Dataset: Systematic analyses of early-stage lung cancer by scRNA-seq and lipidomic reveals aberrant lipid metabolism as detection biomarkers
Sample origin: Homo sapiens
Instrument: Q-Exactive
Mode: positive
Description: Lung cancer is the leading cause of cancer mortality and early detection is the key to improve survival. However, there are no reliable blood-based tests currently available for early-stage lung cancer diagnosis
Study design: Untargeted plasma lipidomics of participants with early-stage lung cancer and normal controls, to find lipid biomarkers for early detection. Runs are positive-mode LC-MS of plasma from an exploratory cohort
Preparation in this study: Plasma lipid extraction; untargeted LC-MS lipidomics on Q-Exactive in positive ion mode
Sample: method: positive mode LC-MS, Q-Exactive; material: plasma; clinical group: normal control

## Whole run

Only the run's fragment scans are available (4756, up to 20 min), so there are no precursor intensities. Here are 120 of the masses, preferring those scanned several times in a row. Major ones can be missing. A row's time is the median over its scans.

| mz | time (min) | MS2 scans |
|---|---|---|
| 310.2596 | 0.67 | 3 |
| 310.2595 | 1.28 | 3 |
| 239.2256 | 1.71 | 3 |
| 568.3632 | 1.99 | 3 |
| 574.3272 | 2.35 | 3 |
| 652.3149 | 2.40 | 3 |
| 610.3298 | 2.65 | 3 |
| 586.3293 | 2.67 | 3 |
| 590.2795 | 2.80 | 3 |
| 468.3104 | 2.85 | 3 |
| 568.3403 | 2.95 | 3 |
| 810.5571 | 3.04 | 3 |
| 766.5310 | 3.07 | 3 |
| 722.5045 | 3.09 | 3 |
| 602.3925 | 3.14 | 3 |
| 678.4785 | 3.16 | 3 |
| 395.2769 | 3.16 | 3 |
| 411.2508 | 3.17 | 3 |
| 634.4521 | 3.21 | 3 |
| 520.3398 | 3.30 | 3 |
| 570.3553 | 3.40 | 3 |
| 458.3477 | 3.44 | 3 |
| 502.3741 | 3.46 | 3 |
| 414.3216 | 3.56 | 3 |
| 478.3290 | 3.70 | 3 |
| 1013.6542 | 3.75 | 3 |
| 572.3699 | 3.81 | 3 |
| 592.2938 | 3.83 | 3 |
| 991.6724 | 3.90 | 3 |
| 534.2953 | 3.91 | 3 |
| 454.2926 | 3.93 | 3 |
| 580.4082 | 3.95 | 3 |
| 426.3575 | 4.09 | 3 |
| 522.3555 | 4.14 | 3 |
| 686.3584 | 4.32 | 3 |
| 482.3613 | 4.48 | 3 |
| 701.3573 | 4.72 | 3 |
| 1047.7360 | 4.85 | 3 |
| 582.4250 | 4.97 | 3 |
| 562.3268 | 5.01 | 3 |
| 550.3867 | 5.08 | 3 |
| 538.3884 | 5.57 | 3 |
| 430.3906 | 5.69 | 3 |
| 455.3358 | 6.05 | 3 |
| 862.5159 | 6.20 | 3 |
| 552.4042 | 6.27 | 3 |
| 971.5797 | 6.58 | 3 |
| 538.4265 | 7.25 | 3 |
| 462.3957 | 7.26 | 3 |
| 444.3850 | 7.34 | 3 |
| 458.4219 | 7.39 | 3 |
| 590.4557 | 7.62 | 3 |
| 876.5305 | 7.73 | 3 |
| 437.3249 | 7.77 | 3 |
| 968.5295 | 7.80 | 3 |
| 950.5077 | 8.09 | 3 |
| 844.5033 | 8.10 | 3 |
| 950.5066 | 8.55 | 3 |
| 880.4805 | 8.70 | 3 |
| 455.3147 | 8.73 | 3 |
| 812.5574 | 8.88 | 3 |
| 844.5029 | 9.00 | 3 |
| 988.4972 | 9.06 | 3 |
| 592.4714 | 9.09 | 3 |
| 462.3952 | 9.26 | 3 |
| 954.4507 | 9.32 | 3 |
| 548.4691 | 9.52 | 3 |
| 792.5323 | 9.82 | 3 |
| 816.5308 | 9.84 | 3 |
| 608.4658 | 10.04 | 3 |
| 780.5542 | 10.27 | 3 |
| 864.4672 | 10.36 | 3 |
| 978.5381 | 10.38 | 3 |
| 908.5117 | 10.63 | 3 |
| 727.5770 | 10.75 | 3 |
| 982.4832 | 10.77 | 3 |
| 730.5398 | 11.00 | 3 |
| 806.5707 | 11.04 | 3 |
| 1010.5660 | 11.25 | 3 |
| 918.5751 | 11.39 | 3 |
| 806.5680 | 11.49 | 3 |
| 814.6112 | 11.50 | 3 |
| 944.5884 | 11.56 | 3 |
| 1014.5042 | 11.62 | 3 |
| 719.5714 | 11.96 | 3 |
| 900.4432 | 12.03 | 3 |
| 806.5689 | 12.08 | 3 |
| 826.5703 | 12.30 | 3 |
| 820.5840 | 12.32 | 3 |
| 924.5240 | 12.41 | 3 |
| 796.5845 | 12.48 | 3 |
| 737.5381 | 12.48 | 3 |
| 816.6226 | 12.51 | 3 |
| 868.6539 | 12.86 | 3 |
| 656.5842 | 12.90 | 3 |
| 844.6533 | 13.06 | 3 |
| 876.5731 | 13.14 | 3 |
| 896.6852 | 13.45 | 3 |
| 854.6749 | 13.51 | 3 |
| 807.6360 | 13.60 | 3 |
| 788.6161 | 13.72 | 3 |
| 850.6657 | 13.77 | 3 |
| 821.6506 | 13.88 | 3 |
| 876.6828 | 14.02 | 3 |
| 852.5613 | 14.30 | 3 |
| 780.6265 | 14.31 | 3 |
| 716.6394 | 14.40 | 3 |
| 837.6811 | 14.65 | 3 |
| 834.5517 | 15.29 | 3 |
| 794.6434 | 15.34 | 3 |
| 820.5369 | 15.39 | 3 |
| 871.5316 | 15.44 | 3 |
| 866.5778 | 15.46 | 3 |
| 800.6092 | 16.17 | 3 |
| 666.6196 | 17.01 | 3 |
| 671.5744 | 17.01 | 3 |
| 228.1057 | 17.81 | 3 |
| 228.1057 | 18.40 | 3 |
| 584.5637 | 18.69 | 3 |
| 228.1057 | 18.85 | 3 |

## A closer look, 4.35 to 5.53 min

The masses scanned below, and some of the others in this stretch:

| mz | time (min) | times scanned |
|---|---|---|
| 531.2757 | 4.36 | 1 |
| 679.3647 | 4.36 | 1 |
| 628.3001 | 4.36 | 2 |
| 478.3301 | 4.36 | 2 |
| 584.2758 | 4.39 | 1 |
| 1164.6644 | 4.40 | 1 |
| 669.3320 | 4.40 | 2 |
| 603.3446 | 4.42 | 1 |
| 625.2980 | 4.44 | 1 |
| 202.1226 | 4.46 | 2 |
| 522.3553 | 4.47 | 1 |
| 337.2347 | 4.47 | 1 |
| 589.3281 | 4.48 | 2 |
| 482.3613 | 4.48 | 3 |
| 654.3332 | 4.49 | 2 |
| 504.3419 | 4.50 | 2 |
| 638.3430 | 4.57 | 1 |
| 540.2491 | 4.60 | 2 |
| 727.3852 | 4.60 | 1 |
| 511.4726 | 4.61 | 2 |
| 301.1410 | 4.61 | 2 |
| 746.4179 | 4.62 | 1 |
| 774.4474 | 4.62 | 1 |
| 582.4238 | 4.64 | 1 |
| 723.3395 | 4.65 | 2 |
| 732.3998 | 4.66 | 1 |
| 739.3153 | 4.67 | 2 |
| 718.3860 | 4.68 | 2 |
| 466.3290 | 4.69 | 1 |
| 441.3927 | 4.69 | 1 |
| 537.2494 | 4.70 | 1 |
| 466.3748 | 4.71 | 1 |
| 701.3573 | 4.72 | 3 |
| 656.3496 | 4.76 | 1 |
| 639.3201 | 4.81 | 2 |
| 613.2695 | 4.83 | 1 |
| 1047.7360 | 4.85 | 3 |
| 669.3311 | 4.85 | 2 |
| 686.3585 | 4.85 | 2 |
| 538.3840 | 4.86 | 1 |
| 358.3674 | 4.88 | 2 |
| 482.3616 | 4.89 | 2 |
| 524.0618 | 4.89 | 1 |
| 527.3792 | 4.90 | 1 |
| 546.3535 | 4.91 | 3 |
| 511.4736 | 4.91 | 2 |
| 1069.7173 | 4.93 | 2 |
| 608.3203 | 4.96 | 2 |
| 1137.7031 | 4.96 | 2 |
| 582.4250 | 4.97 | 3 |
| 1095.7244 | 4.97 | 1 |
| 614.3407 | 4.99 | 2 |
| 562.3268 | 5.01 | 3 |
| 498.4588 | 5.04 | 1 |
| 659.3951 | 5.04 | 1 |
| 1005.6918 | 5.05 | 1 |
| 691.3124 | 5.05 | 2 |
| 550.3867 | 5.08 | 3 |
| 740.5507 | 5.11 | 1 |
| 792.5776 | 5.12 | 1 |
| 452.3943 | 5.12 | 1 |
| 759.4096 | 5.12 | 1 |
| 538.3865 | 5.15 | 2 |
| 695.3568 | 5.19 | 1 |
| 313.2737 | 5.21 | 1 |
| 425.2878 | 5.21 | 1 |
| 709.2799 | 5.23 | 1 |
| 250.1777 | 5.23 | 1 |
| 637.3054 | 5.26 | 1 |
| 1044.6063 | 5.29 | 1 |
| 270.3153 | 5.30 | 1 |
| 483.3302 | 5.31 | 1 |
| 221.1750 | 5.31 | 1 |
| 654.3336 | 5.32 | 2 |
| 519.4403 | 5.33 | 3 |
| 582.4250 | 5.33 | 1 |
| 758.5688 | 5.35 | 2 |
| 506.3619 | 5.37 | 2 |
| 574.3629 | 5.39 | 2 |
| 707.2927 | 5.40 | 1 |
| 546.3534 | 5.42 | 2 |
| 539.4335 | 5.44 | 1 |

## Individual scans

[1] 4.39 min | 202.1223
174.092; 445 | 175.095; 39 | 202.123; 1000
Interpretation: Tentatively 6-ethoxy-2,4-dimethylquinoline, CCOc1ccc2nc(C)cc(C)c2c1 (C13H15NO, [M+H]+). Estimated probability 0.67.
Fragment ions: 174.092 C11H12NO+ loss of C2H4 | 202.123 C13H16NO+ (precursor)
Structure candidates for C13H15NO [M+H]+, most likely first: 6-ethoxy-2,4-dimethylquinoline, CCOc1ccc2nc(C)cc(C)c2c1 (0.67) | not listed (0.33)

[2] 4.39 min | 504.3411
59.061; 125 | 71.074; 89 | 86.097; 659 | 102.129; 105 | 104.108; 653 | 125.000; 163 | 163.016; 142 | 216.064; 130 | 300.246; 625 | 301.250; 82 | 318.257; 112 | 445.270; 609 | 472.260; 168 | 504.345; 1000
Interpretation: Tentatively the lipid LPC O-16:0 (C24H52NO6P, [M+Na]+). Estimated probability 0.67.
Fragment ions: 86.097 C5H12N+ | 102.129 C6H16N+ | 104.108 C5H14NO+ | 445.270 C21H43NaO6P+ loss of C3H9N | 504.345 C24H52NNaO6P+ (precursor)

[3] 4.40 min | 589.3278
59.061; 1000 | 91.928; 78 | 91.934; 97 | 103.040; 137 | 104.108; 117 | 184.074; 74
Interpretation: By mass alone: 104.108 C5H14NO+, 103.040 C4H7O3+, 59.061 C2H7N2+.

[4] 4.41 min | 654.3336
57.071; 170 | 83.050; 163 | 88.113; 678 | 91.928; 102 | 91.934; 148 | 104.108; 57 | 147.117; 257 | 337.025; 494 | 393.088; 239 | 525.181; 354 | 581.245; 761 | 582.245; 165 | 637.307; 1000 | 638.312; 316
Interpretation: Best ion formula, uncertain: C33H54NO8P2+. Estimated probability 0.60.
Fragment ions: 57.071 C4H9+ | 83.050 C5H7O+ | 147.117 C11H15+ | 393.088 C15H23O8P2+ | 525.181 C25H35O8P2+ | 581.245 C29H43O8P2+ loss of C4H11N | 582.245 C28H42NO8P2+ loss of C5H12 | 637.307 C33H51O8P2+ loss of NH3

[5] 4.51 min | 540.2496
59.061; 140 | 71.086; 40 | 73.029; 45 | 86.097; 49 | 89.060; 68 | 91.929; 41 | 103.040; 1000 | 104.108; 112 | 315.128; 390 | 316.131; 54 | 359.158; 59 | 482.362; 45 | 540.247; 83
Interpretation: Best ion formula, uncertain: C25H44Cl2NO7+. Estimated probability 0.64.
Fragment ions: 71.086 C5H11+ | 73.029 C3H5O2+ | 103.040 C4H7O3+ | 315.128 C17H25Cl2O+ | 359.158 C19H29Cl2O2+ | 540.247 C25H44Cl2NO7+ (precursor)

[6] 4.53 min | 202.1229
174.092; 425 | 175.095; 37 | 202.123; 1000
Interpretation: Tentatively 6-ethoxy-2,4-dimethylquinoline, CCOc1ccc2nc(C)cc(C)c2c1 (C13H15NO, [M+H]+). Estimated probability 0.66.
Fragment ions: 174.092 C11H12NO+ loss of C2H4 | 202.123 C13H16NO+ (precursor)
Structure candidates for C13H15NO [M+H]+, most likely first: 6-ethoxy-2,4-dimethylquinoline, CCOc1ccc2nc(C)cc(C)c2c1 (0.66) | not listed (0.34)

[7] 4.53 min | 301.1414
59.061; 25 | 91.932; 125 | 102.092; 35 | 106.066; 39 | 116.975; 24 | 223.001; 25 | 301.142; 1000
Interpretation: By mass alone: 106.066 C7H8N+, 59.061 C2H7N2+.

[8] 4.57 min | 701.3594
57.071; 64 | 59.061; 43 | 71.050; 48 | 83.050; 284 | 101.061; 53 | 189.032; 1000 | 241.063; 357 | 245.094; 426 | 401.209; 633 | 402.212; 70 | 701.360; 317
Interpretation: Best ion formula, uncertain: C35H59O10P2+. Estimated probability 0.58.
Fragment ions: 57.071 C4H9+ | 71.050 C4H7O+ | 83.050 C5H7O+ | 101.061 C5H9O2+ | 189.032 C7H10O4P+ | 241.063 C11H14O4P+ | 245.094 C11H18O4P+ | 401.209 C20H34O6P+ | 701.360 C35H59O10P2+ (precursor)
Structure candidates for C35H58O10P2 [M+H]+, most likely first: COP(=O)(OCC(CO)(CO)COP(=O)(OC)Oc1ccc(C(C)(C)C)cc1C(C)(C)C)Oc1ccc(C(C)(C)C)cc1C(C)(C)C (in silico) (0.14) | not listed (0.86)

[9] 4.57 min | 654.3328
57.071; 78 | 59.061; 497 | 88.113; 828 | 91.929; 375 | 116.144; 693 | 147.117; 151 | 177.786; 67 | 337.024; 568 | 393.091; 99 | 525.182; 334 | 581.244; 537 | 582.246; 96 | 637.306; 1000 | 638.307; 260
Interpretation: Best ion formula, uncertain: C33H54NO8P2+. Estimated probability 0.60.
Fragment ions: 57.071 C4H9+ | 147.117 C11H15+ | 525.182 C25H35O8P2+ | 581.244 C29H43O8P2+ loss of C4H11N | 637.306 C33H51O8P2+ loss of NH3

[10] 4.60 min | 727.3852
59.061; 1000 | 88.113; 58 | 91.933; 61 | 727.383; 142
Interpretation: By mass alone: 88.113 C5H14N+, 59.061 C2H7N2+.

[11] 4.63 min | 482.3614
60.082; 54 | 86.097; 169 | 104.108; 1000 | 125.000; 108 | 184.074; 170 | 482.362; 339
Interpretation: This mass peaks at the same time as that of scan 2, and the two masses fit one molecule, C24H52NO6P, as [M+Na]+ there and [M+H]+ here. Lipid LPC O-16:0 (C24H52NO6P, [M+H]+), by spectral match. Branching and the place of the chain on the backbone are not determined.
Fragment ions: 60.082 C3H10N+ | 86.097 C5H12N+ | 104.108 C5H14NO+ | 125.000 C2H6O4P+ | 482.362 C24H53NO6P+ (precursor)

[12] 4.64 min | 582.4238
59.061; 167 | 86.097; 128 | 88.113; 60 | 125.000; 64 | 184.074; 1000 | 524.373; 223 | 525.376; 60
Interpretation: By mass alone: 88.113 C5H14N+, 86.097 C5H12N+, 59.061 C2H7N2+.

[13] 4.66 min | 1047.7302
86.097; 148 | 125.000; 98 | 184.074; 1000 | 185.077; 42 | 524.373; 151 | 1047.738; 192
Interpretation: Best ion formula, uncertain: C52H109N2O14P2+. Estimated probability 0.80. Likely class: Glycerophospholipids.
Fragment ions: 86.097 C5H12N+ | 1047.738 C52H109N2O14P2+ (precursor)

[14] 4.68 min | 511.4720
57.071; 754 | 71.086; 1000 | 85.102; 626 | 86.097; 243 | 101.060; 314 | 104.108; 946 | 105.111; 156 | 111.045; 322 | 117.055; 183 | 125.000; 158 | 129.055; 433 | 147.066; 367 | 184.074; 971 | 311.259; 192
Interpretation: By mass alone: 117.055 C5H9O3+, 104.108 C5H14NO+, 86.097 C5H12N+, 85.102 C6H13+, 71.086 C5H11+, 57.071 C4H9+. Commonly read as 104.108 (choline), though other structures fit.

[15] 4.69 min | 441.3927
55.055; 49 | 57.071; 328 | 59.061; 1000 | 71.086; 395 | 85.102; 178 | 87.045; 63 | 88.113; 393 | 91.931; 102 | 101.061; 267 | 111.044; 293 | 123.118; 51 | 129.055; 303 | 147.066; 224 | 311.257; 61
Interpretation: Ion C27H53O4+, likely [M+H]+ of C27H52O4; structure open. Estimated probability 0.89.
Fragment ions: 55.055 C4H7+ | 57.071 C4H9+ | 71.086 C5H11+ | 85.102 C6H13+ | 87.045 C4H7O2+ | 101.061 C5H9O2+ | 111.044 C6H7O2+ | 123.118 C9H15+ | 129.055 C6H9O3+ | 147.066 C6H11O4+
Structure candidates for C27H52O4 [M+H]+, most likely first: CCCCCCCCCCCCCOC(=O)CCCCC(=O)OCCCCCCCC (in silico) (0.14) | not listed (0.86)

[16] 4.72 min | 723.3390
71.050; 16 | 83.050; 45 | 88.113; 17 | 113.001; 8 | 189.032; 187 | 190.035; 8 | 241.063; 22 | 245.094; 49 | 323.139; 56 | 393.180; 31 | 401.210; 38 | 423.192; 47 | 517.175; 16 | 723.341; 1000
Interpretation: Best ion formula, uncertain: C35H58NaO10P2+. This ion alone may not settle the call. Estimated probability 0.74.
Fragment ions: 71.050 C4H7O+ | 83.050 C5H7O+ | 723.341 C35H58NaO10P2+ (precursor)

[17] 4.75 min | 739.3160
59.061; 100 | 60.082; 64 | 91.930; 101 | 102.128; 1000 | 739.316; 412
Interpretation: Best ion formula, uncertain: C35H58KO10P2+. This ion alone may not settle the call. Some main peaks are unassigned, so the spectrum may be mixed.

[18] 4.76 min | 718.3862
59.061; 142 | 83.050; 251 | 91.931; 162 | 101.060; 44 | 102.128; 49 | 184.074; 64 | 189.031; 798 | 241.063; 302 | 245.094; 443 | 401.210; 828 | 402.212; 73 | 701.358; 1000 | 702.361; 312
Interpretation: Ion C35H62NO10P2+, likely [M+NH4]+ of C35H58O10P2; structure open. Estimated probability 0.74.
Fragment ions: 83.050 C5H7O+ | 101.060 C5H9O2+ | 189.031 C7H10O4P+ | 241.063 C11H14O4P+ | 245.094 C11H18O4P+ | 401.210 C20H34O6P+ | 701.358 C35H59O10P2+ loss of NH3
Structure candidates for C35H58O10P2 [M+NH4]+, most likely first: COP(=O)(OCC(CO)(CO)COP(=O)(OC)Oc1ccc(C(C)(C)C)cc1C(C)(C)C)Oc1ccc(C(C)(C)C)cc1C(C)(C)C (in silico) (0.13) | not listed (0.87)

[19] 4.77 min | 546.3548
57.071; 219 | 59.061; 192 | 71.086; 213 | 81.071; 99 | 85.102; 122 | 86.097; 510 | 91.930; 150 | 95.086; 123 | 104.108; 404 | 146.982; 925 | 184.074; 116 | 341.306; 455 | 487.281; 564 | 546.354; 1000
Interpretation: Ion C26H54NNaO7P+, likely [M+Na]+ of C26H54NO7P; structure open. Estimated probability 0.97. Likely class: Glycerophospholipids.
Fragment ions: 57.071 C4H9+ | 71.086 C5H11+ | 81.071 C6H9+ | 85.102 C6H13+ | 86.097 C5H12N+ | 95.086 C7H11+ | 104.108 C5H14NO+ | 146.982 C2H5NaO4P+ | 341.306 C21H41O3+ | 487.281 C23H45NaO7P+ loss of C3H9N | 546.354 C26H54NNaO7P+ (precursor)

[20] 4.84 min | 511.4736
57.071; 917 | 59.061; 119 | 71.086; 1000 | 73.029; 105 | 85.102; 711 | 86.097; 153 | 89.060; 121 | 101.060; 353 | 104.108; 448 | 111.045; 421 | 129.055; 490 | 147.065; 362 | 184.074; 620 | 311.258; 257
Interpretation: By mass alone: 104.108 C5H14NO+, 89.060 C4H9O2+, 86.097 C5H12N+, 85.102 C6H13+, 73.029 C3H5O2+, 71.086 C5H11+, 59.061 C2H7N2+, 57.071 C4H9+. Commonly read as 104.108 (choline), though other structures fit.

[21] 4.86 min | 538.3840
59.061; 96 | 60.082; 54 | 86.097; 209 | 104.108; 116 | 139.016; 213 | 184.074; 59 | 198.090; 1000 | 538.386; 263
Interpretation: Ion C27H57NO7P+, likely [M+H]+ of C27H56NO7P; structure open. Estimated probability 0.86. Likely class: Glycerophospholipids.
Fragment ions: 60.082 C3H10N+ | 86.097 C5H12N+ | 104.108 C5H14NO+ | 139.016 C3H8O4P+ | 198.090 C6H17NO4P+ | 538.386 C27H57NO7P+ (precursor)
Structure candidates, most likely first: CCCCCCCCCCCCCCCCOCC(COP(=O)(OC)OCC[N+](C)(C)C)OC(C)=O as [M]+ (0.12) | CCCCCCCCCCCCCCCCCC(=O)OCC(O)COP(=O)([O-])OCCC[N+](C)(C)C as [M+H]+ (0.05) | CCCCCCCCCCCCCCCCCC(=O)OCC(COP(=O)(O)OCC[N+](C)(C)C)OC as [M+H]+ (0.03) | not listed (0.80)

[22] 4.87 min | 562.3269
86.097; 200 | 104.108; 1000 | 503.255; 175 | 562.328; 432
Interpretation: Tentatively the lipid LPC 18:0 (C26H54NO7P, [M+K]+). Estimated probability 0.56.
Fragment ions: 86.097 C5H12N+ | 104.108 C5H14NO+ | 503.255 C23H45KO7P+ loss of C3H9N | 562.328 C26H54KNO7P+ (precursor)

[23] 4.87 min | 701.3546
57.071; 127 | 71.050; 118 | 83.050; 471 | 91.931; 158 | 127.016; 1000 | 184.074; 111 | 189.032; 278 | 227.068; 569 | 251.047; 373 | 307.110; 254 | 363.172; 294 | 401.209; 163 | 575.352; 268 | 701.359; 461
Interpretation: Elutes with scan 18, and together they fit one molecule, C35H58O10P2, as [M+NH4]+ there and [M+H]+ here. The ion is then C35H59O10P2+.
Fragment ions: 57.071 C4H9+ | 71.050 C4H7O+ | 83.050 C5H7O+ | 127.016 C2H8O4P+ | 189.032 C7H10O4P+ | 227.068 C7H16O6P+ | 401.209 C20H34O6P+ | 701.359 C35H59O10P2+ (precursor)
Structure candidates for C35H58O10P2 [M+H]+, most likely first: COP(=O)(OC)OCC(CO)(CO)COP(=O)(Oc1ccc(C(C)(C)C)cc1C(C)(C)C)Oc1ccc(C(C)(C)C)cc1C(C)(C)C (in silico) (0.20) | not listed (0.80)

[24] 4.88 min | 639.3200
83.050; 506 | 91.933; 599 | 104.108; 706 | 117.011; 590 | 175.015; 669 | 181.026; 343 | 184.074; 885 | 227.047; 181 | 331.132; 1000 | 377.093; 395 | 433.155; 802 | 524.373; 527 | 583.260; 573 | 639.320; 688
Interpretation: Neutral losses: C4H8 to 583.260. By mass alone: 104.108 C5H14NO+. Commonly read as 104.108 (choline), though other structures fit.

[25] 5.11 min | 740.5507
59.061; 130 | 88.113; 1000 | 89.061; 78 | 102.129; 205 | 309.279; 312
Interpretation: Ion formula C38H78NO12+; adduct and structure open. Estimated probability 0.98.
Fragment ions: 89.061 C4H9O2+ | 309.279 C20H37O2+

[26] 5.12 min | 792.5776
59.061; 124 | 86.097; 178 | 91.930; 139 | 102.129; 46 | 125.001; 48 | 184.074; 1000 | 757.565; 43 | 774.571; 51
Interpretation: [M+H]+ of PC 34:1;O2, C42H82NO10P. Estimated probability 0.92.
Fragment ions: 86.097 C5H12N+ | 102.129 C6H16N+ | 125.001 C2H6O4P+ | 774.571 C42H81NO9P+ loss of H2O

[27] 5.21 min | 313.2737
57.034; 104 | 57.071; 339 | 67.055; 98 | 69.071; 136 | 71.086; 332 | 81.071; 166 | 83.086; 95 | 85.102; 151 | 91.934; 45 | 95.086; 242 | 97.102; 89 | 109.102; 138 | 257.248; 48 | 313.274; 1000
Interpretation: Ion formula C19H37O3+; adduct and structure open. Estimated probability 1.00. Likely class: Glycerolipids.
Fragment ions: 57.034 C3H5O+ | 57.071 C4H9+ | 67.055 C5H7+ | 69.071 C5H9+ | 71.086 C5H11+ | 81.071 C6H9+ | 83.086 C6H11+ | 85.102 C6H13+ | 95.086 C7H11+ | 97.102 C7H13+ | 109.102 C8H13+ | 257.248 C16H33O2+ loss of C3H4O | 313.274 C19H37O3+ (precursor)

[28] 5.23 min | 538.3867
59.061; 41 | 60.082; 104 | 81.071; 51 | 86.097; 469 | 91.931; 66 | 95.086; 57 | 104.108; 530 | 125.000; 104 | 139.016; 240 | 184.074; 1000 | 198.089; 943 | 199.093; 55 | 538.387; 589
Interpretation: Fragments are those of a lysophosphatidylcholine. Mass fits LPC 19:0, C27H56NO7P, as [M+H]+.
Fragment ions: 60.082 C3H10N+ | 81.071 C6H9+ | 86.097 C5H12N+ | 95.086 C7H11+ | 104.108 C5H14NO+ | 125.000 C2H6O4P+ | 139.016 C3H8O4P+ | 198.089 C6H17NO4P+ | 538.387 C27H57NO7P+ (precursor)

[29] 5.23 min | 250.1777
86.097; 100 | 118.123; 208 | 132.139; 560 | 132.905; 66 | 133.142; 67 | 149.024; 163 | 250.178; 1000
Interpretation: Ion formula C13H25NNaO2+; adduct and structure open. This ion alone may not settle the call. Estimated probability 0.94.
Fragment ions: 86.097 C5H12N+ | 118.123 C6H16NO+ | 132.139 C7H18NO+ | 250.178 C13H25NNaO2+ (precursor)

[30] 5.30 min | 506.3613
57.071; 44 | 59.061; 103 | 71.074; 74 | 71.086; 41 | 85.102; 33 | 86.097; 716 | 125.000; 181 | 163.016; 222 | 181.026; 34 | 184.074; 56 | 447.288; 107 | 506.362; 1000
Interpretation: Ion formula C26H53NO6P+; adduct and structure open. Estimated probability 1.00. Likely class: Glycerophospholipids.
Fragment ions: 57.071 C4H9+ | 71.086 C5H11+ | 85.102 C6H13+ | 86.097 C5H12N+ | 125.000 C2H6O4P+ | 163.016 C5H8O4P+ | 181.026 C5H10O5P+ | 447.288 C23H44O6P+ loss of C3H9N | 506.362 C26H53NO6P+ (precursor)

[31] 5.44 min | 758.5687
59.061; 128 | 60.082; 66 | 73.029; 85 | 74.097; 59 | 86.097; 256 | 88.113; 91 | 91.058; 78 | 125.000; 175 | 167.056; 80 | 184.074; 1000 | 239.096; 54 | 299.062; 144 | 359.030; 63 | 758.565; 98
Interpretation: PC 34:2, C42H80NO8P, [M+H]+; phosphatidylcholine by its class-specific fragments.
Fragment ions: 60.082 C3H10N+ | 73.029 C3H5O2+ | 74.097 C4H12N+ | 86.097 C5H12N+ | 88.113 C5H14N+ | 125.000 C2H6O4P+ | 758.565 C42H81NO8P+ (precursor)

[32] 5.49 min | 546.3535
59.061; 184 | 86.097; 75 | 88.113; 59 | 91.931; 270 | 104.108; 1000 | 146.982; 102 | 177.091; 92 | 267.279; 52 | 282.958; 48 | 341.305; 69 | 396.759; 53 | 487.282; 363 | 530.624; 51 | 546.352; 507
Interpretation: Tentatively the lipid LPC 18:0 (C26H54NO7P, [M+Na]+). Estimated probability 0.59.
Fragment ions: 86.097 C5H12N+ | 88.113 C5H14N+ | 104.108 C5H14NO+ | 146.982 C2H5NaO4P+ | 177.091 C11H13O2+ | 341.305 C21H41O3+ | 487.282 C23H45NaO7P+ loss of C3H9N | 546.352 C26H54NNaO7P+ (precursor)

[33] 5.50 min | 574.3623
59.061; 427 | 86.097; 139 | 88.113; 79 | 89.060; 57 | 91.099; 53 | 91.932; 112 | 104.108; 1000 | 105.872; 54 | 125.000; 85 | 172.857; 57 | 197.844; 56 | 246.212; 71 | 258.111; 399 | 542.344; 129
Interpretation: Best ion formula, uncertain: C28H58KNO6P+. Estimated probability 0.68.
Fragment ions: 86.097 C5H12N+ | 88.113 C5H14N+ | 104.108 C5H14NO+ | 542.344 C27H54KNO5P+ loss of CH4O

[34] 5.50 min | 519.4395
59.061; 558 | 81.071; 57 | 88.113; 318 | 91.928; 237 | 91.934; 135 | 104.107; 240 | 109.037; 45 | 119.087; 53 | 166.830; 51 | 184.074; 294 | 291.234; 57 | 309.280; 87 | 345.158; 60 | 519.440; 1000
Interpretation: By mass alone: 119.087 C9H11+, 104.107 C5H14NO+, 88.113 C5H14N+, 81.071 C6H9+, 59.061 C2H7N2+. Commonly read as 104.107 (choline), though other structures fit.

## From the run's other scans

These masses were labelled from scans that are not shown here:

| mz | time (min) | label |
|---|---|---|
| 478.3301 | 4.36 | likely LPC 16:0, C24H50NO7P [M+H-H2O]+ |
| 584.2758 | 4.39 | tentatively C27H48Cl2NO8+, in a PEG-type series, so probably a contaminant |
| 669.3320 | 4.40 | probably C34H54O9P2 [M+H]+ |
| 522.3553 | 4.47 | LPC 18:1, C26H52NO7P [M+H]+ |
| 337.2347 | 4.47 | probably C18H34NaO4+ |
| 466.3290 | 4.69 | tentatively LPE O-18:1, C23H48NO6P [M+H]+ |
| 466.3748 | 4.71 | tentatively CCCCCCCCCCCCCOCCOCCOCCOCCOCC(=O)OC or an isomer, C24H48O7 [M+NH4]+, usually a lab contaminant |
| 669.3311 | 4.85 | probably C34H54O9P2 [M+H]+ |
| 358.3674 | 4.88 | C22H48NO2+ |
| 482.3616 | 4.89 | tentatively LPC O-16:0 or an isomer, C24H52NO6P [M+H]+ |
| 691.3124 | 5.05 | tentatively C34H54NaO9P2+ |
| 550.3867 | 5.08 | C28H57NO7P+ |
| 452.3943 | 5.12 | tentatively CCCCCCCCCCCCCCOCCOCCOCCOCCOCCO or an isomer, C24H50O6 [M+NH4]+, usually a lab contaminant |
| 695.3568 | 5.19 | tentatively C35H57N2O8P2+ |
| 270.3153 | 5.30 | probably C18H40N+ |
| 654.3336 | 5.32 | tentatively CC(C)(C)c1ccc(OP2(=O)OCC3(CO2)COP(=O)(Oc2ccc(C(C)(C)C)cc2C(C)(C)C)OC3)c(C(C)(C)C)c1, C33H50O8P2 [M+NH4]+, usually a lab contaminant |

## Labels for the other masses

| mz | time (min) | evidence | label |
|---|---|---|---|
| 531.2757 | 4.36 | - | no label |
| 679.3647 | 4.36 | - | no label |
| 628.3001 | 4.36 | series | likely a PEG-type polymer or detergent, one of a series 44.026 Da apart in neutral mass |
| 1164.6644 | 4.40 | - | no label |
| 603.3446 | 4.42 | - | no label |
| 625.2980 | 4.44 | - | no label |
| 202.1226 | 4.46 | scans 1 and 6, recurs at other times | tentatively 6-ethoxy-2,4-dimethylquinoline, C13H15NO [M+H]+ (perhaps background, or a peak's tail) |
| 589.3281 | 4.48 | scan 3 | no label |
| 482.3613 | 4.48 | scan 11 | putatively LPC O-16:0, C24H52NO6P [M+H]+ |
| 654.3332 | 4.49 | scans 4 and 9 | tentatively C33H54NO8P2+ |
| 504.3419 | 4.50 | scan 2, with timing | probably [M+Na]+ of the molecule that gives 482.3613 (putatively LPC O-16:0) |
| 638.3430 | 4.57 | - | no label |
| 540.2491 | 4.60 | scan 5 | tentatively C25H44Cl2NO7+, in a PEG-type series, so probably a contaminant |
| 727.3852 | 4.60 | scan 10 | no label |
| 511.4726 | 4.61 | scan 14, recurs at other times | no label (perhaps background, or a peak's tail) |
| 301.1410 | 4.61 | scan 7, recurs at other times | no label (perhaps background, or a peak's tail) |
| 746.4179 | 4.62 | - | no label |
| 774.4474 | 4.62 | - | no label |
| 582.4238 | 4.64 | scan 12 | no label |
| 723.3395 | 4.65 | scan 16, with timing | probably [M+Na]+ of the molecule that gives 701.3573 (C35H58O10P2) |
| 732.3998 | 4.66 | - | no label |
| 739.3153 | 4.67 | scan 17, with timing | probably [M+K]+ of the molecule that gives 701.3573 (C35H58O10P2) |
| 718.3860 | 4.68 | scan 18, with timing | probably [M+NH4]+ of the molecule that gives 701.3573 (C35H58O10P2) |
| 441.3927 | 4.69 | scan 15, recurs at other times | probably C27H52O4 [M+H]+ (perhaps background, or a peak's tail) |
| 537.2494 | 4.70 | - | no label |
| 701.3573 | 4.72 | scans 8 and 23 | probably C35H58O10P2 [M+H]+ |
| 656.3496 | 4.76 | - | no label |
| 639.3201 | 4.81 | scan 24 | no label |
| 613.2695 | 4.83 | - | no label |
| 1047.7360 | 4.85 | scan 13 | tentatively C52H109N2O14P2+ |
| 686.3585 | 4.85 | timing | probably [M+NH4]+ of the molecule that gives 669.3311 (C34H54O9P2) |
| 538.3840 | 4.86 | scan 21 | probably C27H56NO7P [M+H]+ |
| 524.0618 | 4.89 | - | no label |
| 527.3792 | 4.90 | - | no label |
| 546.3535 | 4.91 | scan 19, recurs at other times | probably C26H54NO7P [M+Na]+ (perhaps background, or a peak's tail) |
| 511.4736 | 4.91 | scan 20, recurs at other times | no label (perhaps background, or a peak's tail) |
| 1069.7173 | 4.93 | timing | probably [2M+Na]+ of the molecule that gives 562.3268 (tentatively LPC 18:0) |
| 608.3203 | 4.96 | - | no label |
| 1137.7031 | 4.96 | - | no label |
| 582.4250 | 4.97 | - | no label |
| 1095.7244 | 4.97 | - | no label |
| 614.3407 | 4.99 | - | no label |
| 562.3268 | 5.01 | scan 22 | tentatively LPC 18:0, C26H54NO7P [M+K]+ |
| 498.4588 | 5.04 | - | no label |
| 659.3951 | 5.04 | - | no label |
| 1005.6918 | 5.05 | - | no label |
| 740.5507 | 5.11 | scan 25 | C38H78NO12+ |
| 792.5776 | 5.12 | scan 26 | PC 34:1;O2, C42H82NO10P [M+H]+ |
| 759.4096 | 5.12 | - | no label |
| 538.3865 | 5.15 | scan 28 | LPC 19:0, C27H56NO7P [M+H]+ |
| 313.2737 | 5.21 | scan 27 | C19H37O3+ |
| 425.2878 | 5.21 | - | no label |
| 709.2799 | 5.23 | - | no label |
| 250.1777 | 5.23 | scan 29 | probably C13H25NNaO2+ |
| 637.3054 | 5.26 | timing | probably [M+H]+ of the molecule that gives 654.3336 (C33H50O8P2), usually a lab contaminant |
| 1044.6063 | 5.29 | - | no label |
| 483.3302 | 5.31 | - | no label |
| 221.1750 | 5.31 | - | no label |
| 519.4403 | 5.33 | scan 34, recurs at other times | no label (perhaps background, or a peak's tail) |
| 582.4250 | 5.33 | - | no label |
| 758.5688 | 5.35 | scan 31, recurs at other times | PC 34:2, C42H80NO8P [M+H]+ (perhaps background, or a peak's tail) |
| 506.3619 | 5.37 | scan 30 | C26H53NO6P+ |
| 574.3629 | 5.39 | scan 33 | tentatively C28H58KNO6P+ |
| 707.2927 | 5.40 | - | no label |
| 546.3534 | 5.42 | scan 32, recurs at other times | tentatively LPC 18:0, C26H54NO7P [M+Na]+ (perhaps background, or a peak's tail) |
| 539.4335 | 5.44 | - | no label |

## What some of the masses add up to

- At 4.48 min, 2 masses probably come from one molecule, putatively LPC O-16:0 (C24H52NO6P): 482.3613 [M+H]+ and 504.3419 [M+Na]+.
- At 4.72 min, 4 masses probably come from one molecule, C35H58O10P2: 701.3573 [M+H]+, 723.3395 [M+Na]+, 718.3860 [M+NH4]+ and 739.3153 [M+K]+.
- At 4.85 min, 2 masses probably come from one molecule, C34H54O9P2: 669.3311 [M+H]+ and 686.3585 [M+NH4]+.
- At 5.01 min, 2 masses probably come from one molecule, tentatively LPC 18:0 (C26H54NO7P): 562.3268 [M+K]+ and 1069.7173 [2M+Na]+.
- At 5.32 min, 2 masses probably come from one molecule, tentatively CC(C)(C)c1ccc(OP2(=O)OCC3(CO2)COP(=O)(Oc2ccc(C(C)(C)C)cc2C(C)(C)C)OC3)c(C(C)(C)C)c1 (C33H50O8P2), usually a lab contaminant: 654.3336 [M+NH4]+ and 637.3054 [M+H]+.